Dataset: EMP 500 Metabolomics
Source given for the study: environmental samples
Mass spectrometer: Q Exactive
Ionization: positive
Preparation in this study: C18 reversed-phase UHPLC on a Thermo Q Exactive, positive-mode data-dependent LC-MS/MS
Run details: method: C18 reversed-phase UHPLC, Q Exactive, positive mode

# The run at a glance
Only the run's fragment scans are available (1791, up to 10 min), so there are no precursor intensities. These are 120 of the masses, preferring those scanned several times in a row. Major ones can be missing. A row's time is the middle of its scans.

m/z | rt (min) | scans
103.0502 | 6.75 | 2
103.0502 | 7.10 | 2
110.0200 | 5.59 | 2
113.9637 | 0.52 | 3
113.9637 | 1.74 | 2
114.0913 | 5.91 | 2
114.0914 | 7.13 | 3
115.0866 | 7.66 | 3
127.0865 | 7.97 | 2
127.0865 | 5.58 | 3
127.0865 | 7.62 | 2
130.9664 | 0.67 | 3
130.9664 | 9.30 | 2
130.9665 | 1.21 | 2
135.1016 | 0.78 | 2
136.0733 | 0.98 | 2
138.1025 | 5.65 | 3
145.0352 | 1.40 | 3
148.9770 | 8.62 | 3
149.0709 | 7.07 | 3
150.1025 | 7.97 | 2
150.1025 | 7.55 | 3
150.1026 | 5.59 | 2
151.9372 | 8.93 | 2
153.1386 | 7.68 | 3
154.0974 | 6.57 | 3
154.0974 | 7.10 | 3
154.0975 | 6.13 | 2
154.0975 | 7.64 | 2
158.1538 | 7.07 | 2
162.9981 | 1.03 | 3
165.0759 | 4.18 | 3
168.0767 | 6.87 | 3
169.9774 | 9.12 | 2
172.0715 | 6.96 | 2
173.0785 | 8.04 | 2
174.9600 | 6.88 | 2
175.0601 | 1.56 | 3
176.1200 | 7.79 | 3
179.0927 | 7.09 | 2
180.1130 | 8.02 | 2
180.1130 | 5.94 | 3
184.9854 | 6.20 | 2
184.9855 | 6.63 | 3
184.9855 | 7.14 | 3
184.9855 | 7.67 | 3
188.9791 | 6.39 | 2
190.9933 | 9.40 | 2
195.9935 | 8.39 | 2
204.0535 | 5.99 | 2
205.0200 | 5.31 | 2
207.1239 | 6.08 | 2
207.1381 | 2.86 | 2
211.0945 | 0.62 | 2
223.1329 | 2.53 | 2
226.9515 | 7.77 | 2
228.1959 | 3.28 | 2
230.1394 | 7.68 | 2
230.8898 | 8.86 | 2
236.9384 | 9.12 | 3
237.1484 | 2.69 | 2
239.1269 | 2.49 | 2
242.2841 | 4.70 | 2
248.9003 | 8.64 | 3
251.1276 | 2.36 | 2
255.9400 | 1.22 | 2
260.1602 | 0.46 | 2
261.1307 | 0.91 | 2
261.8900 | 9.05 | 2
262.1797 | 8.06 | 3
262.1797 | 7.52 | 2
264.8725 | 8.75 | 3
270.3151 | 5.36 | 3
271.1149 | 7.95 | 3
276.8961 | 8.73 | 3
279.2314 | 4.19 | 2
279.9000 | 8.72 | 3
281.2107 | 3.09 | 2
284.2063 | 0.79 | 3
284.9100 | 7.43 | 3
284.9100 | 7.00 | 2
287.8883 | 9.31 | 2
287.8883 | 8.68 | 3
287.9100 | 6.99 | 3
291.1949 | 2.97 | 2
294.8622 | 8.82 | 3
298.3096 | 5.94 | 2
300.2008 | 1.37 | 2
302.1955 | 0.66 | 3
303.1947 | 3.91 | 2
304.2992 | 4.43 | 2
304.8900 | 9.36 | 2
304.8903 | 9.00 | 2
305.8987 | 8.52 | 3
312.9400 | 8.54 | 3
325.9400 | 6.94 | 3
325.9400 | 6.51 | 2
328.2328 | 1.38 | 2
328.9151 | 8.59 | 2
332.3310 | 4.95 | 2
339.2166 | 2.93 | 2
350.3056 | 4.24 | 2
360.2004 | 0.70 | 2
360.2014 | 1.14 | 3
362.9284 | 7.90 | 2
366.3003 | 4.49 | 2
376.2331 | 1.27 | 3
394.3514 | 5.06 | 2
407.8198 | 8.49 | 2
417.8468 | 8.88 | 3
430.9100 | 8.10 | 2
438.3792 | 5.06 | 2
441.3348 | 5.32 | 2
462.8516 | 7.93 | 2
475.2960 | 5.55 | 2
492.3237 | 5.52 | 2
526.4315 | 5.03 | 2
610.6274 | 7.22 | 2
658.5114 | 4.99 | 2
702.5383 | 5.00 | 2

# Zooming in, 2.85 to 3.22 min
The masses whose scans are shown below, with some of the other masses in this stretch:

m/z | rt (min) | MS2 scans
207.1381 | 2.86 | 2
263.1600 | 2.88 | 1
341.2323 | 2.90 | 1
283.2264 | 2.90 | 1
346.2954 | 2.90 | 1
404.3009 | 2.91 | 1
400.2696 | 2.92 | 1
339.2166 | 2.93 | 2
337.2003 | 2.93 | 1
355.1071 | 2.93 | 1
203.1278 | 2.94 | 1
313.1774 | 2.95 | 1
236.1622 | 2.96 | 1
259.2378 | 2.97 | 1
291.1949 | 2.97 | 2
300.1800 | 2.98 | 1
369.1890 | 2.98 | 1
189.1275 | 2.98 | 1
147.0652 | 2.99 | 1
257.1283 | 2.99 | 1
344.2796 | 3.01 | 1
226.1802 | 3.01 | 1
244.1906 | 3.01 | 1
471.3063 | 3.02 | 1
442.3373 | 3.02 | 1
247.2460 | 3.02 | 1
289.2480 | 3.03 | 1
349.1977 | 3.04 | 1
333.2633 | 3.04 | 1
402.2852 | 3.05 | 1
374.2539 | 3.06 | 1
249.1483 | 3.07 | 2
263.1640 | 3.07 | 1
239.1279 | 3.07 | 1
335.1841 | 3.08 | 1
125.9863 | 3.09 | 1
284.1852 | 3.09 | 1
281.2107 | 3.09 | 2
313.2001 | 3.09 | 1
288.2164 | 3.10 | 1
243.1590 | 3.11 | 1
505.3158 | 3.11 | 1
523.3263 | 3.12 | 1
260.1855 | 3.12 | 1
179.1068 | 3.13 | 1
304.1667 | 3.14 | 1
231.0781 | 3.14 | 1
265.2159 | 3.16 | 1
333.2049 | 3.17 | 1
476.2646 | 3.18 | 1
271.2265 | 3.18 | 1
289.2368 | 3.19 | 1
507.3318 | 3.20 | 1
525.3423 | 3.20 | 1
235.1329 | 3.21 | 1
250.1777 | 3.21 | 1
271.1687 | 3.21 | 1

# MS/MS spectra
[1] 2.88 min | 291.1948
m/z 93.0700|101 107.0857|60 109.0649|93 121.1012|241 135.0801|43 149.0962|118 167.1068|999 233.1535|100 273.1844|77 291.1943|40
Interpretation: Ion formula C18H27O3+; adduct and structure open.
Peaks: 93.0700 = C7H9+; 107.0857 = C8H11+; 109.0649 = C7H9O+; 121.1012 = C9H13+; 135.0801 = C9H11O+; 149.0962 = C10H13O+; 167.1068 = C10H15O2+; 233.1535 = C15H21O2+ (C3H6O lost); 273.1844 = C18H25O2+ (H2O lost); 291.1943 = C18H27O3+ (precursor)

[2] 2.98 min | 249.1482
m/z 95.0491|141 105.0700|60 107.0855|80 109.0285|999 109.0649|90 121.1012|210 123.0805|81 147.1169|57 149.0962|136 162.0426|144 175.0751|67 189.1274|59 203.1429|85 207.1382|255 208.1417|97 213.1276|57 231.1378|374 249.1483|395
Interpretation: Ion formula C15H21O3+; adduct and structure open.
Peaks: 95.0491 = C6H7O+; 105.0700 = C8H9+; 107.0855 = C8H11+; 109.0285 = C6H5O2+; 109.0649 = C7H9O+; 121.1012 = C9H13+; 123.0805 = C8H11O+; 147.1169 = C11H15+; 149.0962 = C10H13O+; 175.0751 = C11H11O2+ (C4H10O lost); 189.1274 = C13H17O+ (C2H4O2 lost); 203.1429 = C14H19O+ (CH2O2 lost); 207.1382 = C13H19O2+ (C2H2O lost); 213.1276 = C15H17O+ (2 H2O lost); 231.1378 = C15H19O2+ (H2O lost); 249.1483 = C15H21O3+ (precursor)

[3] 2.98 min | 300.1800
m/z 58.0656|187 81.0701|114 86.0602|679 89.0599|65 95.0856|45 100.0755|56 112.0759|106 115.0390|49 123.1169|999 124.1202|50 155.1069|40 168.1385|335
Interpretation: Ion formula C15H26NO5+; adduct and structure open.
Peaks: 58.0656 = C3H8N+; 81.0701 = C6H9+; 86.0602 = C4H8NO+; 89.0599 = C4H9O2+; 95.0856 = C7H11+; 100.0755 = C5H10NO+; 112.0759 = C6H10NO+; 115.0390 = C5H7O3+; 123.1169 = C9H15+; 155.1069 = C9H15O2+; 168.1385 = C10H18NO+

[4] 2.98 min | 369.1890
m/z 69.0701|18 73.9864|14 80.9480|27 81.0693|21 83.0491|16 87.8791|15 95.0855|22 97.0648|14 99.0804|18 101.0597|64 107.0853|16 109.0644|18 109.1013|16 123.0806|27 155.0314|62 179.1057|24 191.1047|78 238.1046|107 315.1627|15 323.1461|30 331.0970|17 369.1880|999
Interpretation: Small ions: 123.0806 C8H11O+, 109.1013 C8H13+, 107.0853 C8H11+, 101.0597 C5H9O2+, 99.0804 C6H11O+, 97.0648 C6H9O+, 95.0855 C7H11+, 83.0491 C5H7O+, 81.0693 C6H9+, 69.0701 C5H9+. Tentative formulas, best first: C17H30NaO7+ 0.09. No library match.

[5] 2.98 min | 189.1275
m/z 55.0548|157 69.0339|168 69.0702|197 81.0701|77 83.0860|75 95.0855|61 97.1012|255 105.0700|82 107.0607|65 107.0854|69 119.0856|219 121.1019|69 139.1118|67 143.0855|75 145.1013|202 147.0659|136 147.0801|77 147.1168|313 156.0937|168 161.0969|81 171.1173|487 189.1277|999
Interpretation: Ion formula C13H17O+; adduct and structure open.
Peaks: 55.0548 = C4H7+; 69.0339 = C4H5O+; 69.0702 = C5H9+; 81.0701 = C6H9+; 83.0860 = C6H11+; 95.0855 = C7H11+ (C6H6O lost); 97.1012 = C7H13+ (C6H4O lost); 105.0700 = C8H9+ (C5H8O lost); 107.0854 = C8H11+ (C5H6O lost); 119.0856 = C9H11+ (C4H6O lost); 121.1019 = C9H13+ (C4H4O lost); 139.1118 = C9H15O+ (C4H2 lost); 143.0855 = C11H11+ (C2H6O lost); 145.1013 = C11H13+ (C2H4O lost); 147.0801 = C10H11O+ (C3H6 lost); 147.1168 = C11H15+ (C2H2O lost); 156.0937 = C12H12+•; 161.0969 = C11H13O+ (C2H4 lost); 171.1173 = C13H15+ (H2O lost); 189.1277 = C13H17O+ (precursor)

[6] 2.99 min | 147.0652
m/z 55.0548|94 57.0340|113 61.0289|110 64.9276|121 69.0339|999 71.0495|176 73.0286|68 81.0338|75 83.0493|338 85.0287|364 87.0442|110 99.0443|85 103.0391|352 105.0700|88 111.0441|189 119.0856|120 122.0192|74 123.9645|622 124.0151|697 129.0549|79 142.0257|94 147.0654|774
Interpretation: Ion formula C6H11O4+; adduct and structure open.
Structure candidates, most likely first: Isosorbide, OC1COC2C(O)COC12 as [M+H]+, p=21%; 1,5-anhydro-glucitol, OCC1OCC(O)C(O)C1O as [M+H-H2O]+, p=8%; Arabino-2-deoxyhexose, OCC1OC(O)CC(O)C1O as [M+H-H2O]+, p=7%; 2-[(1R)-1,2-dihydroxyethyl]oxolane-3,4-diol, OCC(O)C1OCC(O)C1O as [M+H-H2O]+, p=5%; 5-[(1R)-1,2-dihydroxyethyl]oxolane-2,4-diol, OCC(O)C1OC(O)CC1O as [M+H-H2O]+, p=3%; other, p=56%
Peaks: 55.0548 = C4H7+ (C2H4O4 lost); 57.0340 = C3H5O+ (C3H6O3 lost); 61.0289 = C2H5O2+ (C4H6O2 lost); 69.0339 = C4H5O+ (C2H6O3 lost); 71.0495 = C4H7O+ (C2H4O3 lost); 73.0286 = C3H5O2+ (C3H6O2 lost); 81.0338 = C5H5O+; 83.0493 = C5H7O+ (CH2O2 + H2O lost); 85.0287 = C4H5O2+ (C2H6O2 lost); 87.0442 = C4H7O2+ (C2H4O2 lost); 99.0443 = C5H7O2+ (CH4O2 lost); 103.0391 = C4H7O3+ (C2H4O lost); 111.0441 = C6H7O2+ (2 H2O lost); 129.0549 = C6H9O3+ (H2O lost); 147.0654 = C6H11O4+ (precursor)

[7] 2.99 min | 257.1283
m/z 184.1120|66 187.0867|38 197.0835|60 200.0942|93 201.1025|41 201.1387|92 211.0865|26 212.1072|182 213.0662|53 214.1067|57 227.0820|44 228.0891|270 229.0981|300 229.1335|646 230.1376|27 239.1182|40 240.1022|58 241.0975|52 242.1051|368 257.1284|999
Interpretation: Ion formula C15H17N2O2+; adduct and structure open.
Peaks: 184.1120 = C13H14N+ (C2H3NO2 lost); 187.0867 = C11H11N2O+ (C4H6O lost); 200.0942 = C12H12N2O+•; 201.1025 = C12H13N2O+ (C3H4O lost); 201.1387 = C13H17N2+ (C2O2 lost); 211.0865 = C13H11N2O+ (C2H6O lost); 212.1072 = C14H14NO+ (CH3NO lost); 213.0662 = C12H9N2O2+ (C3H8 lost); 227.0820 = C13H11N2O2+ (C2H6 lost); 228.0891 = C13H12N2O2+•; 229.0981 = C13H13N2O2+ (C2H4 lost); 229.1335 = C14H17N2O+ (CO lost); 239.1182 = C15H15N2O+ (H2O lost); 240.1022 = C15H14NO2+ (NH3 lost); 241.0975 = C14H13N2O2+ (CH4 lost); 242.1051 = C14H14N2O2+•; 257.1284 = C15H17N2O2+ (precursor)

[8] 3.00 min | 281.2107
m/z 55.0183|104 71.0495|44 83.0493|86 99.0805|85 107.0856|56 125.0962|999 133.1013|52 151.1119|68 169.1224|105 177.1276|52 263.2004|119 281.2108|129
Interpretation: Ion formula C17H29O3+; adduct and structure open.
Peaks: 55.0183 = C3H3O+; 71.0495 = C4H7O+; 83.0493 = C5H7O+; 99.0805 = C6H11O+; 107.0856 = C8H11+; 125.0962 = C8H13O+; 133.1013 = C10H13+; 151.1119 = C10H15O+; 169.1224 = C10H17O2+; 177.1276 = C12H17O+; 263.2004 = C17H27O2+ (H2O lost); 281.2108 = C17H29O3+ (precursor)

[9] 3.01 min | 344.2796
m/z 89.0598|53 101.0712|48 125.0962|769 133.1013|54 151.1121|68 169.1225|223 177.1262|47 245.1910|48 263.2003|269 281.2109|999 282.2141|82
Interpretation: Likely formula C19H34O4 ([M+NH4]+, ion C19H38NO4+).
Peaks: 125.0962 = C8H13O+; 133.1013 = C10H13+; 151.1121 = C10H15O+; 169.1225 = C10H17O2+; 245.1910 = C17H25O+; 263.2003 = C17H27O2+; 281.2109 = C17H29O3+

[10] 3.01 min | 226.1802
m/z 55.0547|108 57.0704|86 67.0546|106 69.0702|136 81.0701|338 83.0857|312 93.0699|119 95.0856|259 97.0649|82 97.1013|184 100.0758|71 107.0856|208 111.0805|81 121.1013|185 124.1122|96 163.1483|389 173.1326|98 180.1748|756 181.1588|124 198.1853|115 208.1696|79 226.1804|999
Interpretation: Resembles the [M+H-H2O]+ spectrum of FA 13:1;O2 (m/z 227.1642); the precursor differs by +HN -O. Ion formula C13H24NO2+. Suggests O replaced by NH (such as acid to amide). The scaffold is a hypothesis.
Peaks: 55.0547 = C4H7+; 57.0704 = C4H9+; 67.0546 = C5H7+; 69.0702 = C5H9+; 81.0701 = C6H9+; 83.0857 = C6H11+; 93.0699 = C7H9+; 95.0856 = C7H11+; 97.0649 = C6H9O+; 97.1013 = C7H13+; 100.0758 = C5H10NO+; 107.0856 = C8H11+; 111.0805 = C7H11O+; 121.1013 = C9H13+; 124.1122 = C8H14N+; 163.1483 = C12H19+ (CH5NO2 lost); 180.1748 = C12H22N+ (CH2O2 lost); 181.1588 = C12H21O+ (CH3NO lost); 226.1804 = C13H24NO2+ (precursor)

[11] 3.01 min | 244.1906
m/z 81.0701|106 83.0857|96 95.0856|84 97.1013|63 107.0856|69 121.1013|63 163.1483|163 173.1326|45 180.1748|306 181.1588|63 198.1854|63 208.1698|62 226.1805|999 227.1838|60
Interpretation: Likely formula C13H25NO3 ([M+H]+, ion C13H26NO3+).
Structure candidates for C13H25NO3 [M+H]+, most likely first: 13-amino-13-oxotridecanoic acid, NC(=O)CCCCCCCCCCCC(=O)O (in silico), p=21%; other, p=79%
Peaks: 81.0701 = C6H9+; 83.0857 = C6H11+; 95.0856 = C7H11+; 97.1013 = C7H13+; 107.0856 = C8H11+; 121.1013 = C9H13+; 163.1483 = C12H19+; 173.1326 = C13H17+; 180.1748 = C12H22N+ (CH2O2 + H2O lost); 181.1588 = C12H21O+ (CH5NO2 lost); 198.1854 = C12H24NO+ (CH2O2 lost); 208.1698 = C13H22NO+ (2 H2O lost); 226.1805 = C13H24NO2+ (H2O lost)

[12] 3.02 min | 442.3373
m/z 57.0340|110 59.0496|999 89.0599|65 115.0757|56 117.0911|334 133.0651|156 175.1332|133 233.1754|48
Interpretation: Likely PPG (7), CC(O)COC(C)COC(C)COC(C)COC(C)COC(C)COC(C)CO (C21H44O8, [M+NH4]+).
Structure candidates for C21H44O8 [M+NH4]+, most likely first: PPG (7), CC(O)COC(C)COC(C)COC(C)COC(C)COC(C)COC(C)CO, p=84%; CC(O)COCC(C)OCC(C)OCC(C)OCC(C)OCC(C)OCC(C)O, p=3%; other, p=13%
Peaks: 57.0340 = C3H5O+; 59.0496 = C3H7O+; 89.0599 = C4H9O2+ from *COC(C)CO; 115.0757 = C6H11O2+; 117.0911 = C6H13O2+; 133.0651 = C9H9O+; 175.1332 = C9H19O3+; 233.1754 = C12H25O4+

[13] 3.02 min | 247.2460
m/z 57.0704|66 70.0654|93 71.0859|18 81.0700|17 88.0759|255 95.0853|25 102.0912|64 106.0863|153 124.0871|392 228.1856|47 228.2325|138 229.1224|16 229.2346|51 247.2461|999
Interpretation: Ion formula C14H32NO2+; adduct and structure open. What was isolated is the M+1 isotope of that ion.

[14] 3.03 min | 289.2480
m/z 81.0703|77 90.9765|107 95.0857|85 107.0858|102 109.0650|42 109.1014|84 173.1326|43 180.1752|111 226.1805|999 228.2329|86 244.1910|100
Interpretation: Best ion formula, uncertain: C15H33N2O3+.
Peaks: 81.0703 = C6H9+; 95.0857 = C7H11+; 107.0858 = C8H11+; 109.0650 = C7H9O+; 109.1014 = C8H13+; 180.1752 = C12H22N+; 226.1805 = C13H24NO2+; 228.2329 = C14H30NO+ (CH3NO2 lost); 244.1910 = C13H26NO3+ (C2H7N lost)

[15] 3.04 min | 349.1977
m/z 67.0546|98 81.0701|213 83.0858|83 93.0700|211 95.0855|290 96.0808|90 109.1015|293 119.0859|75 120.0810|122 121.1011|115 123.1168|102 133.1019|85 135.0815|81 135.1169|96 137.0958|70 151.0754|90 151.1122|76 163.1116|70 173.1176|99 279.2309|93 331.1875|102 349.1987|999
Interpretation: Neutral losses: H2O to 331.1875. Tentative formulas, best first: C15H29N2O7+ 0.73; C16H33N2O2S2+ 0.23. Top candidate: [M+H]+ of C15H28N2O7. Under C15H29N2O7+: assigned product ions: 331.1875 C15H27N2O6+, 173.1176 C9H17O3+, 163.1116 C11H15O+, 151.1122 C10H15O+, 151.0754 C9H11O2+, 137.0958 C9H13O+, 135.1169 C10H15+, 135.0815 C9H11O+, 133.1019 C10H13+, 123.1168 C9H15+, 121.1011 C9H13+, 120.0810 C8H10N+, 119.0859 C9H11+, 109.1015 C8H13+, 96.0808 C6H10N+, 95.0855 C7H11+, 93.0700 C7H9+, 83.0858 C6H11+, 81.0701 C6H9+, 67.0546 C5H7+. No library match.

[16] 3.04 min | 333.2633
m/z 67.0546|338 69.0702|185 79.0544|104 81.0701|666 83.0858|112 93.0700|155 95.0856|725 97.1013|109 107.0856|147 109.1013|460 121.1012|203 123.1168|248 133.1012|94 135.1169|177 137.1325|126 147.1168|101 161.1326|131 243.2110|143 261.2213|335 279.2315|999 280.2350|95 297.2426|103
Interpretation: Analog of 13,14-dihydro Prostaglandin F1-alpha (CCCCCC(O)CCC1C(O)CC(O)C1CCCCCCC(=O)O); mass difference -26.0157, -C2H2. That gives C18H36O5 ([M+H]+). Most simply C2H2 fewer, position undetermined. Treat the relationship as a lead only.
Peaks: 67.0546 = C5H7+; 69.0702 = C5H9+; 79.0544 = C6H7+; 81.0701 = C6H9+; 83.0858 = C6H11+; 93.0700 = C7H9+; 95.0856 = C7H11+; 97.1013 = C7H13+; 107.0856 = C8H11+; 109.1013 = C8H13+; 121.1012 = C9H13+; 123.1168 = C9H15+; 133.1012 = C10H13+; 135.1169 = C10H15+; 137.1325 = C10H17+; 147.1168 = C11H15+; 161.1326 = C12H17+; 243.2110 = C18H27+; 261.2213 = C18H29O+; 279.2315 = C18H31O2+ (3 H2O lost); 297.2426 = C18H33O3+ (2 H2O lost)

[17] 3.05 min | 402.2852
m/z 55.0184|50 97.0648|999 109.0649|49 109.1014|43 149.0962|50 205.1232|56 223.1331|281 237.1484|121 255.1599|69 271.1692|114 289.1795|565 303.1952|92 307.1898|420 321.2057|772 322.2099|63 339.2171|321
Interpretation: Likely formula C21H36O6 ([M+NH4]+, ion C21H40NO6+).
Peaks: 55.0184 = C3H3O+; 97.0648 = C6H9O+; 109.0649 = C7H9O+; 109.1014 = C8H13+; 149.0962 = C10H13O+; 205.1232 = C13H17O2+; 255.1599 = C14H23O4+; 271.1692 = C18H23O2+; 289.1795 = C18H25O3+; 303.1952 = C19H27O3+; 307.1898 = C18H27O4+; 321.2057 = C19H29O4+; 339.2171 = C19H31O5+

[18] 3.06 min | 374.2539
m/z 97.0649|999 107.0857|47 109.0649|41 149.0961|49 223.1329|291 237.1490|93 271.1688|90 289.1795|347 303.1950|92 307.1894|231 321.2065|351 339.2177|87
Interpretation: Likely formula C19H32O6 ([M+NH4]+, ion C19H36NO6+).
Peaks: 97.0649 = C6H9O+; 107.0857 = C8H11+; 109.0649 = C7H9O+; 149.0961 = C10H13O+; 271.1688 = C18H23O2+; 289.1795 = C18H25O3+; 303.1950 = C19H27O3+; 307.1894 = C18H27O4+; 321.2065 = C19H29O4+ (2 H2O + NH3 lost); 339.2177 = C19H31O5+ (H2O + NH3 lost)

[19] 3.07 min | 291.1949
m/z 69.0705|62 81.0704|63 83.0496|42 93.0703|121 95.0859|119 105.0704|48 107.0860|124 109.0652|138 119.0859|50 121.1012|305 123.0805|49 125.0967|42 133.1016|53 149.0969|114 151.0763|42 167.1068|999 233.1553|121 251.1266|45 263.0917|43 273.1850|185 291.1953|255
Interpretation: Ion formula C18H27O3+; adduct and structure open.
Peaks: 69.0705 = C5H9+; 81.0704 = C6H9+; 83.0496 = C5H7O+; 93.0703 = C7H9+; 95.0859 = C7H11+; 105.0704 = C8H9+; 107.0860 = C8H11+; 109.0652 = C7H9O+; 119.0859 = C9H11+; 121.1012 = C9H13+; 123.0805 = C8H11O+; 125.0967 = C8H13O+; 133.1016 = C10H13+; 149.0969 = C10H13O+; 151.0763 = C9H11O2+; 167.1068 = C10H15O2+; 273.1850 = C18H25O2+ (H2O lost); 291.1953 = C18H27O3+ (precursor)

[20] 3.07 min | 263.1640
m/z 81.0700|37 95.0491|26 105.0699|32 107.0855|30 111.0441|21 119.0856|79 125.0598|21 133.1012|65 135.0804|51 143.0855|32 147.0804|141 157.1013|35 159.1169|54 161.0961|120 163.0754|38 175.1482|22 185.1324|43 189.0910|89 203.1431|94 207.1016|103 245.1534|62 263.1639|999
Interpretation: Ion formula C16H23O3+; adduct and structure open.
Peaks: 81.0700 = C6H9+; 95.0491 = C6H7O+; 105.0699 = C8H9+; 107.0855 = C8H11+; 111.0441 = C6H7O2+; 119.0856 = C9H11+; 125.0598 = C7H9O2+; 133.1012 = C10H13+; 135.0804 = C9H11O+; 143.0855 = C11H11+; 147.0804 = C10H11O+; 157.1013 = C12H13+; 159.1169 = C12H15+; 161.0961 = C11H13O+; 163.0754 = C10H11O2+; 175.1482 = C13H19+ (C3H4O3 lost); 185.1324 = C14H17+ (C2H6O3 lost); 189.0910 = C12H13O2+ (C4H10O lost); 203.1431 = C14H19O+ (C2H4O2 lost); 207.1016 = C12H15O3+ (C4H8 lost); 245.1534 = C16H21O2+ (H2O lost); 263.1639 = C16H23O3+ (precursor)

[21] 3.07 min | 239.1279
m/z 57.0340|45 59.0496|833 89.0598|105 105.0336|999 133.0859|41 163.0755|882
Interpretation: Likely formula C13H18O4 ([M+H]+, ion C13H19O4+).
Structure candidates for C13H18O4 [M+H]+, most likely first: 2-[2-(2-methoxyethoxy)ethoxy]-1-phenylethanone, COCCOCCOCC(=O)c1ccccc1, p=14%; 1-(2-hydroxypropoxy)propan-2-yl benzoate, CC(O)COCC(C)OC(=O)c1ccccc1, p=9%; other, p=77%
Peaks: 57.0340 = C3H5O+; 59.0496 = C3H7O+; 89.0598 = C4H9O2+; 105.0336 = C7H5O+; 133.0859 = C6H13O3+; 163.0755 = C10H11O2+ (C3H8O2 lost)

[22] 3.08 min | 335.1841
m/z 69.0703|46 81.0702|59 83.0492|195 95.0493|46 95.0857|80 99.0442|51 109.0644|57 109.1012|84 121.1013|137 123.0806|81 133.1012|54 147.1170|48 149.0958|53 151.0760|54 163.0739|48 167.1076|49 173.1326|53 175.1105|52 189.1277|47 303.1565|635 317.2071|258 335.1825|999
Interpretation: Small ions: 173.1326 C13H17+, 151.0760 C9H11O2+, 147.1170 C11H15+, 133.1012 C10H13+, 123.0806 C8H11O+, 121.1013 C9H13+, 109.1012 C8H13+, 99.0442 C5H7O2+, 95.0857 C7H11+, 95.0493 C6H7O+, 83.0492 C5H7O+, 81.0702 C6H9+, 69.0703 C5H9+. No formula scored well. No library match.

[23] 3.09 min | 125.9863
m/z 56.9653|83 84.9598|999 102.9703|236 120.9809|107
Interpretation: Probably not a sample metabolite as such: calcium adduct ion, CaC3H4NO2+.

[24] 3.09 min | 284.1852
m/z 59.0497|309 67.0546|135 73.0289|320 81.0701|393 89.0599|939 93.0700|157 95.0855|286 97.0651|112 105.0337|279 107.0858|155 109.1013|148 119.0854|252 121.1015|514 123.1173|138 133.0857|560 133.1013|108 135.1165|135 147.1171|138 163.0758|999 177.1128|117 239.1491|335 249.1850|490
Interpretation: Likely formula C15H22O4 ([M+NH4]+, ion C15H26NO4+). This scan alone may not settle the call.
Peaks: 59.0497 = C3H7O+; 67.0546 = C5H7+; 73.0289 = C3H5O2+; 81.0701 = C6H9+; 93.0700 = C7H9+; 95.0855 = C7H11+; 97.0651 = C6H9O+; 105.0337 = C7H5O+; 107.0858 = C8H11+; 109.1013 = C8H13+; 119.0854 = C9H11+; 121.1015 = C9H13+; 123.1173 = C9H15+; 133.1013 = C10H13+; 135.1165 = C10H15+; 147.1171 = C11H15+

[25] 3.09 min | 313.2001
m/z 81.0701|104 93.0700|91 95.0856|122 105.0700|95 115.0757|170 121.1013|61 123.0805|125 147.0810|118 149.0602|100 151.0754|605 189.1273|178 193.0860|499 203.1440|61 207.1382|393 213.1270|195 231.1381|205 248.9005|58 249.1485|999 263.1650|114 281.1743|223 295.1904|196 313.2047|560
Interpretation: Neutral losses: H2O to 295.1904, CH4O to 281.1743. Tentative formulas, best first: C17H29O5+ 0.80. Under C17H29O5+: assigned ions: 295.1904 C17H27O4+, 281.1743 C16H25O4+, 263.1650 C16H23O3+, 249.1485 C15H21O3+, 231.1381 C15H19O2+, 213.1270 C15H17O+, 207.1382 C13H19O2+, 203.1440 C14H19O+, 151.0754 C9H11O2+, 149.0602 C9H9O2+, 147.0810 C10H11O+, 123.0805 C8H11O+, 121.1013 C9H13+, 115.0757 C6H11O2+, 105.0700 C8H9+, 95.0856 C7H11+, 93.0700 C7H9+, 81.0701 C6H9+. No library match.

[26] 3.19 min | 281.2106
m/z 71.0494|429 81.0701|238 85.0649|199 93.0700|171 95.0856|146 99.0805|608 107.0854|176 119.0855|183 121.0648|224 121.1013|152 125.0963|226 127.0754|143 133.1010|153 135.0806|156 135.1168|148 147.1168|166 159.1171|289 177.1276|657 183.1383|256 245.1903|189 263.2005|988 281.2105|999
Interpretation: Ion formula C17H29O3+; adduct and structure open.
Peaks: 71.0494 = C4H7O+; 81.0701 = C6H9+; 85.0649 = C5H9O+; 93.0700 = C7H9+; 95.0856 = C7H11+; 99.0805 = C6H11O+; 107.0854 = C8H11+; 119.0855 = C9H11+; 121.0648 = C8H9O+; 121.1013 = C9H13+; 125.0963 = C8H13O+; 127.0754 = C7H11O2+; 133.1010 = C10H13+; 135.0806 = C9H11O+; 135.1168 = C10H15+; 147.1168 = C11H15+; 177.1276 = C12H17O+; 183.1383 = C11H19O2+ (C6H10O lost); 245.1903 = C17H25O+ (2 H2O lost); 263.2005 = C17H27O2+ (H2O lost); 281.2105 = C17H29O3+ (precursor)

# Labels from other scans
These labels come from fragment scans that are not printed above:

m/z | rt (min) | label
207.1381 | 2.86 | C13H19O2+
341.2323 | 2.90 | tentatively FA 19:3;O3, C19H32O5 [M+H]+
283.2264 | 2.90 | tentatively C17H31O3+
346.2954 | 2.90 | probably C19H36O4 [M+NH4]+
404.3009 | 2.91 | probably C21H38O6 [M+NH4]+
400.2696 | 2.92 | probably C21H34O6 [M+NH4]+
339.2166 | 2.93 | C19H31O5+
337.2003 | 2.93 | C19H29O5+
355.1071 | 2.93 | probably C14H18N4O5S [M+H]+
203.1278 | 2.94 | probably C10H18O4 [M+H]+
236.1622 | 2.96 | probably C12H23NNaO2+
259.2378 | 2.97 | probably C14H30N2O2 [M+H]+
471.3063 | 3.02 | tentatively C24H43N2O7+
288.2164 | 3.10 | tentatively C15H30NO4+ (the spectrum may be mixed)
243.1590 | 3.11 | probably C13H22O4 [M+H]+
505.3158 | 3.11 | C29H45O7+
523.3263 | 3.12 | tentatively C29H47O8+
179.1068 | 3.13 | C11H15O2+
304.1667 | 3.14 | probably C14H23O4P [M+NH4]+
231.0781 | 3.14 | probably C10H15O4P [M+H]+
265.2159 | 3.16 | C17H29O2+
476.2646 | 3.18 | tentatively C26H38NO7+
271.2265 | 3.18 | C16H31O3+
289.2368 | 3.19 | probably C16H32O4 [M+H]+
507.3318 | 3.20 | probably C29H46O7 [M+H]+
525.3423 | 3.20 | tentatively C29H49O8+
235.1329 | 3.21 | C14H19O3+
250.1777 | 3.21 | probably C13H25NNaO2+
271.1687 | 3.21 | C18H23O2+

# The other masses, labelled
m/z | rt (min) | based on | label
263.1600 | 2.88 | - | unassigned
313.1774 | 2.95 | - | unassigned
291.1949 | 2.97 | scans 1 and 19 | C18H27O3+
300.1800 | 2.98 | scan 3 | C15H26NO5+
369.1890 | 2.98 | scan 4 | unassigned
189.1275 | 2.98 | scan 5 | C13H17O+
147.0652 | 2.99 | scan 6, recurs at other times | C6H11O4+ (perhaps background, or a peak's tail)
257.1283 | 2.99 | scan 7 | C15H17N2O2+
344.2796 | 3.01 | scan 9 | probably C19H34O4 [M+NH4]+
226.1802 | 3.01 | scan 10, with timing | probably [M+H-H2O]+ of the molecule that gives 244.1906 (C13H25NO3)
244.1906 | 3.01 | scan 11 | probably C13H25NO3 [M+H]+
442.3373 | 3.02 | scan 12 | likely PPG (7), C21H44O8 [M+NH4]+, usually a lab contaminant
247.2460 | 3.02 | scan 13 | perhaps an isotope peak of C14H32NO2+
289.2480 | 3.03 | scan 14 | tentatively C15H33N2O3+
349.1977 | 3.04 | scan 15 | unassigned
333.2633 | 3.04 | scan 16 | probably C18H36O5 [M+H]+
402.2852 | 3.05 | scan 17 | probably C21H36O6 [M+NH4]+
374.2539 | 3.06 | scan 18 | probably C19H32O6 [M+NH4]+
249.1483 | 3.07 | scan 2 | C15H21O3+
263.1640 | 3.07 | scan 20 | C16H23O3+
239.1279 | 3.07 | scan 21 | probably C13H18O4 [M+H]+
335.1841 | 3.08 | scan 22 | unassigned
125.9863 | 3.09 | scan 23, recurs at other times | probably a calcium adduct ion (perhaps background, or a peak's tail)
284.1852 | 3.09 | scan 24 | probably C15H22O4 [M+NH4]+
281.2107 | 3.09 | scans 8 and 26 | C17H29O3+
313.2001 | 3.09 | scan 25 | unassigned
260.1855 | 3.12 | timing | probably [M+NH4]+ of the molecule that gives 243.1590 (C13H22O4)
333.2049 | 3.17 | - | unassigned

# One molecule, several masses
- At 3.01 min, 2 masses probably come from one molecule, C13H25NO3: 244.1906 [M+H]+ and 226.1802 [M+H-H2O]+.
- At 3.11 min, 2 masses probably come from one molecule, C13H22O4: 243.1590 [M+H]+ and 260.1855 [M+NH4]+.